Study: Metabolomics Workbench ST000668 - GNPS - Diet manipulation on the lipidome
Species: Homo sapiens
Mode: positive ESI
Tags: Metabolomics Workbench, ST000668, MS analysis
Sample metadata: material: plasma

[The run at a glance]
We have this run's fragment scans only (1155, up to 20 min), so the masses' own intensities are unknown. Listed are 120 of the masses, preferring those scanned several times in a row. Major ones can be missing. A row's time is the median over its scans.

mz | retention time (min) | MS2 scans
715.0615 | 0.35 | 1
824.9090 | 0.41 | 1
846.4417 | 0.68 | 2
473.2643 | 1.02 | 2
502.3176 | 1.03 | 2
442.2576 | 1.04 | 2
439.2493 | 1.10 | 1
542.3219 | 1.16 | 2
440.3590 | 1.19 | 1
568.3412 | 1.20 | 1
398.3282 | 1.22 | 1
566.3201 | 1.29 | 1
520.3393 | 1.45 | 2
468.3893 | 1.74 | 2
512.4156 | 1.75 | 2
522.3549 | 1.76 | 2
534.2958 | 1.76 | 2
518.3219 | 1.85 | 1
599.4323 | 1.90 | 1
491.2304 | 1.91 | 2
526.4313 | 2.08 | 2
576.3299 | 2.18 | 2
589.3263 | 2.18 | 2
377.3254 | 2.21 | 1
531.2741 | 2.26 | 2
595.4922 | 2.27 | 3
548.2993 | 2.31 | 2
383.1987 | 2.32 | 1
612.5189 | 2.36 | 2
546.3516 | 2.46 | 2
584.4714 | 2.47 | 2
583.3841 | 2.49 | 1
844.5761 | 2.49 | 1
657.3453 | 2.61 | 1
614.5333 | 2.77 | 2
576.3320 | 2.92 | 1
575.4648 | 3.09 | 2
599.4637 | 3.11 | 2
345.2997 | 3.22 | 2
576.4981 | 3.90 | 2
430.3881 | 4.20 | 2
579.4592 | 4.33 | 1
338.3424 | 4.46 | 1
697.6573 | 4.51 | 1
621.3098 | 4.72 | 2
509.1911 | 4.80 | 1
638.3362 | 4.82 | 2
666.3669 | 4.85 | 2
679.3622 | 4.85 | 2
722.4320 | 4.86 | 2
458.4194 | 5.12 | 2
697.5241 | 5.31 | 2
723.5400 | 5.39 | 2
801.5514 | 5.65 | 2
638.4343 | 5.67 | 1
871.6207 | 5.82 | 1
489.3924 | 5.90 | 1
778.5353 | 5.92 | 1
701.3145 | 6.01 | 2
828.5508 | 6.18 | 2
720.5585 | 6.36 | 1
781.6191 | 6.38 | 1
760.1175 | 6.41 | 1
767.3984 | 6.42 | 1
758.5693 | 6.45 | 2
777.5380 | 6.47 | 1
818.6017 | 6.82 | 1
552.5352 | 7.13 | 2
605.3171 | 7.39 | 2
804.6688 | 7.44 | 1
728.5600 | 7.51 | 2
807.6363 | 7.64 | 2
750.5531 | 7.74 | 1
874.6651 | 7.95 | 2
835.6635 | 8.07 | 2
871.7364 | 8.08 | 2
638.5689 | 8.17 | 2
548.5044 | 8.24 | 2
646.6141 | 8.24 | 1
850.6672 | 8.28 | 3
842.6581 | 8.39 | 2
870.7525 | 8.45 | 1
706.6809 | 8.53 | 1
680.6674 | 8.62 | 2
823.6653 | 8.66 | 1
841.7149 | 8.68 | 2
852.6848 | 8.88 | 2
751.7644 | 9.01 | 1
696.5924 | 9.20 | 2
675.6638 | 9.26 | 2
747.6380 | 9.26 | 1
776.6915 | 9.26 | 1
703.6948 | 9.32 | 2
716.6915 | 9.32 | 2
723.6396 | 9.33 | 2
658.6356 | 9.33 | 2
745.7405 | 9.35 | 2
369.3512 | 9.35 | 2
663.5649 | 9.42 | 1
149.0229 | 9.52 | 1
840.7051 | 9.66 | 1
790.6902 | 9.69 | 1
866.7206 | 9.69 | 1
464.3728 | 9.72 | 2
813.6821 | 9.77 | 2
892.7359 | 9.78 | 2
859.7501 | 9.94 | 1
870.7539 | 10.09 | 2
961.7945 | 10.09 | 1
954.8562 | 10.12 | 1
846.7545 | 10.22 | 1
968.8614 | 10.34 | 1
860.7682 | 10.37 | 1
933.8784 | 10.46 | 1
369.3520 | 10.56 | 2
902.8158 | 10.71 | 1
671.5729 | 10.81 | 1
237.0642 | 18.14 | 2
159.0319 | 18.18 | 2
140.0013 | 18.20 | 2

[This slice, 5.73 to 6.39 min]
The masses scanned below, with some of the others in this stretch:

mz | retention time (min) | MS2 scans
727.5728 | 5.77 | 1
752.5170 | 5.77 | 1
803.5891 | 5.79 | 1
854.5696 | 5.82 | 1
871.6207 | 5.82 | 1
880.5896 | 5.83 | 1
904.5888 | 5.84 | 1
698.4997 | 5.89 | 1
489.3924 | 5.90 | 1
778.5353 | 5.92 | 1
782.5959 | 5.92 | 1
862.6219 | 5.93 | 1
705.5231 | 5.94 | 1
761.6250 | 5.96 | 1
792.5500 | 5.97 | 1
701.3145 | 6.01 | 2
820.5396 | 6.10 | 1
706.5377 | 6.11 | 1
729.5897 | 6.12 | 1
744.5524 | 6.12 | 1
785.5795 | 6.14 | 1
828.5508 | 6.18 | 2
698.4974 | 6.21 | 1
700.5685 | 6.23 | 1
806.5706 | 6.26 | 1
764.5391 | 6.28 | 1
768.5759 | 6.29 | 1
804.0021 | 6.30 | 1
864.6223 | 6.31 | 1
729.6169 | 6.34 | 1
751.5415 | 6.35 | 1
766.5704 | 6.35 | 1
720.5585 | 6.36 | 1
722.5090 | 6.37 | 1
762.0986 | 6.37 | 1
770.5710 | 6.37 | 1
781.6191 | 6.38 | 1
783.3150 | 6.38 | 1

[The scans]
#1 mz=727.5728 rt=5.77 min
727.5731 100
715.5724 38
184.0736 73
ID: Probably SM 36:3;O2, C41H79N2O6P, as [M+H]+.
Fragment ions: 727.5731: precursor; 184.0736: C5H15NO4P+

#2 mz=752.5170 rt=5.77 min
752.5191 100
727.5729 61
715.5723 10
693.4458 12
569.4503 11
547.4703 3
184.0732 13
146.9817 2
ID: Tentative composition C40H76NNaO8P+. Another ion of the same compound would help confirm this.

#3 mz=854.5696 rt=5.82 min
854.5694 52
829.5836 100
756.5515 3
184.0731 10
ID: Tentative composition C50H81NO8P+. A better scan would help confirm this. Some main peaks are unassigned, so the spectrum may be mixed.

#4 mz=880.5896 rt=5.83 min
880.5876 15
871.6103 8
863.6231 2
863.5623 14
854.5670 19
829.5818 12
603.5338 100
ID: phosphatidylinositol; PI 36:2; C45H83O13P; [M+NH4]+. Only the total of carbons and double bonds is known.
Fragment ions: 880.5876: precursor; 863.5623: C45H84O13P+ loss of NH3; 603.5338: C39H71O4+

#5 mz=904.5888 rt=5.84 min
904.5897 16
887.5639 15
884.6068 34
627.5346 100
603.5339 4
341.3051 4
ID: Level 3: PI 38:4 | C47H83O13P | [M+NH4]+.
Fragment ions: 904.5897: precursor; 887.5639: C47H84O13P+ loss of NH3; 627.5346: C41H71O4+; 603.5339: C39H71O4+; 341.3051: C21H41O3+

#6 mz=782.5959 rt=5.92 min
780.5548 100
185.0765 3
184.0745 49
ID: Tentative composition C45H83NO7P+. The selected precursor is its M+2 isotope peak.

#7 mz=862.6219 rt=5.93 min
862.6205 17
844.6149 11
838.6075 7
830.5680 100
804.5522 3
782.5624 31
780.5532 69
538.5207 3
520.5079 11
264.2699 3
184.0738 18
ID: Composition C46H88NO13+; not identified further. A better scan would help confirm this.

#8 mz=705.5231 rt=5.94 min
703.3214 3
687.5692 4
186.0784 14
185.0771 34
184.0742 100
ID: [M+H]+ of PC 30:1, C38H74NO8P. The selected precursor is its M+1 isotope peak.

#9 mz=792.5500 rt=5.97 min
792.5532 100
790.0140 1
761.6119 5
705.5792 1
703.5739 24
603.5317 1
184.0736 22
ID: Tentative composition C45H79NO8P+.

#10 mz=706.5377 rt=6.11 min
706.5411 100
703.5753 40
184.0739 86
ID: phosphatidylcholine; PC 30:0; C38H76NO8P; [M+H]+.
Fragment ions: 706.5411: precursor; 184.0739: C5H15NO4P+

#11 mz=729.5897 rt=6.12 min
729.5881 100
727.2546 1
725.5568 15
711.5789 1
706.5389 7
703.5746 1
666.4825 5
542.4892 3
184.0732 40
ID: Fragments are those of a sphingomyelin. Mass fits SM 36:2;O2, C41H81N2O6P, as [M+H]+.
Fragment ions: 729.5881: precursor; 184.0732: C5H15NO4P+

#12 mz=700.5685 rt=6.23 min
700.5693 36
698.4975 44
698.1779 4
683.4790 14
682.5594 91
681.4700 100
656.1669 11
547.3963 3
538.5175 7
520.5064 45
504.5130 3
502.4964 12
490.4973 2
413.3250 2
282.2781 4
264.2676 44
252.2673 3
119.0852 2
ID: hexosylceramide; HexCer 18:1;O2/16:0; C40H77NO8; [M+H]+.
Fragment ions: 700.5693: precursor; 682.5594: C40H76NO7+ loss of H2O; 538.5175: C34H68NO3+ loss of C6H10O5; 520.5064: C34H66NO2+ loss of C6H12O6; 502.4964: C34H64NO+ loss of C6H14O7; 282.2781: C18H36NO+; 264.2676: C18H34N+

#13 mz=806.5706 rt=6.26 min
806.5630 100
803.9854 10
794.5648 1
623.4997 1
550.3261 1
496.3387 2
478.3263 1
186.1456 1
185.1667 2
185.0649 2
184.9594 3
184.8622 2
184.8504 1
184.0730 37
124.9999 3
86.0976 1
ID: Lipid: PC 38:6 (C46H80NO8P, [M+H]+).
Fragment ions: 806.5630: precursor; 496.3387: C24H51NO7P+; 184.0730: C5H15NO4P+; 124.9999: C2H6O4P+

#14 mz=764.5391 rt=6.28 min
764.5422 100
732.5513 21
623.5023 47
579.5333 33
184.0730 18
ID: Fragments are those of a phosphatidylserine. Mass fits PS 34:0, C40H78NO10P, as [M+H]+. Only the total of carbons and double bonds is known.
Fragment ions: 764.5422: precursor; 623.5023: C34H72O7P+ loss of C6H7NO3; 579.5333: C37H71O4+ loss of C3H8NO6P

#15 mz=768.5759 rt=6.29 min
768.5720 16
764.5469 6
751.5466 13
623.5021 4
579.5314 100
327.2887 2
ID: PG 34:0, C40H79O10P, [M+NH4]+; phosphatidylglycerol (or its isomer BMP) by its class-specific fragments. Only the total of carbons and double bonds is known.
Fragment ions: 768.5720: precursor; 751.5466: C40H80O10P+ loss of NH3; 579.5314: C37H71O4+

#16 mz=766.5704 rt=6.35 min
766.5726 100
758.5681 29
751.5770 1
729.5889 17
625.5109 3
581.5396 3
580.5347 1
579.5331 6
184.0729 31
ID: [M+H]+ of PC O-36:5, C44H80NO7P (rule-based lipid annotation). Sum composition; the individual chains are not resolved.
Fragment ions: 766.5726: precursor; 579.5331: C37H71O4+ loss of C7H10NO3P; 184.0729: C5H15NO4P+

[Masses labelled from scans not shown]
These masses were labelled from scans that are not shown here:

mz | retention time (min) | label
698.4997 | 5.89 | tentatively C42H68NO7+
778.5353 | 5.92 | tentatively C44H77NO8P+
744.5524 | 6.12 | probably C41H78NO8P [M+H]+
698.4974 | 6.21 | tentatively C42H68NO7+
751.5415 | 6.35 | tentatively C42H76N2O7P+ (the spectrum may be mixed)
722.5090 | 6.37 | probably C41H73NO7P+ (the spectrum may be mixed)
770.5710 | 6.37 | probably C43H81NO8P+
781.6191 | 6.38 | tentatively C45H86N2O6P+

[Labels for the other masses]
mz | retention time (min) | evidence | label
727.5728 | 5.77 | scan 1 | likely SM 36:3;O2, C41H79N2O6P [M+H]+
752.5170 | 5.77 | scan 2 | tentatively C40H76NNaO8P+
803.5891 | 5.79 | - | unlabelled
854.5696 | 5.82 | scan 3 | tentatively C50H81NO8P+ (the spectrum may be mixed)
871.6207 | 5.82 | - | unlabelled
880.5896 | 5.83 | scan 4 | PI 36:2, C45H83O13P [M+NH4]+
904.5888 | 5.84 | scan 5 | PI 38:4, C47H83O13P [M+NH4]+
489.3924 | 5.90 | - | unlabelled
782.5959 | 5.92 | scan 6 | perhaps an isotope peak of C45H83NO7P+
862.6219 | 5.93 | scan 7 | probably C46H88NO13+
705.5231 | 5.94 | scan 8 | perhaps an isotope peak of C38H75NO8P+
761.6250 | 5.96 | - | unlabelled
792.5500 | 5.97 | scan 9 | tentatively C45H79NO8P+
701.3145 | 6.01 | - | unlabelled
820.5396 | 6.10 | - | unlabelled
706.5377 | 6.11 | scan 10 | PC 30:0, C38H76NO8P [M+H]+
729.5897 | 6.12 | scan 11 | SM 36:2;O2, C41H81N2O6P [M+H]+
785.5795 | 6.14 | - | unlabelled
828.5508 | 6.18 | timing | probably [M+Na]+ of the molecule that gives 806.5706 (PC 38:6)
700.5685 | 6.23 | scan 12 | HexCer 18:1;O2/16:0, C40H77NO8 [M+H]+
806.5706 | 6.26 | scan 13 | PC 38:6, C46H80NO8P [M+H]+
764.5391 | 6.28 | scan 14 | PS 34:0, C40H78NO10P [M+H]+
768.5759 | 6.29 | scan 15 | PG 34:0 or its isomer BMP, C40H79O10P [M+NH4]+
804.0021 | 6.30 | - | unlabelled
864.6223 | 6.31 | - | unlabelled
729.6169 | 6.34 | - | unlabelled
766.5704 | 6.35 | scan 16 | PC O-36:5, C44H80NO7P [M+H]+
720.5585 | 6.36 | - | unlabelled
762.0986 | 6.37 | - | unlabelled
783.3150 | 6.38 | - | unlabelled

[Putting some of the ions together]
- At 6.26 min, 2 masses probably come from one molecule, PC 38:6 (C46H80NO8P): 806.5706 [M+H]+ and 828.5508 [M+Na]+.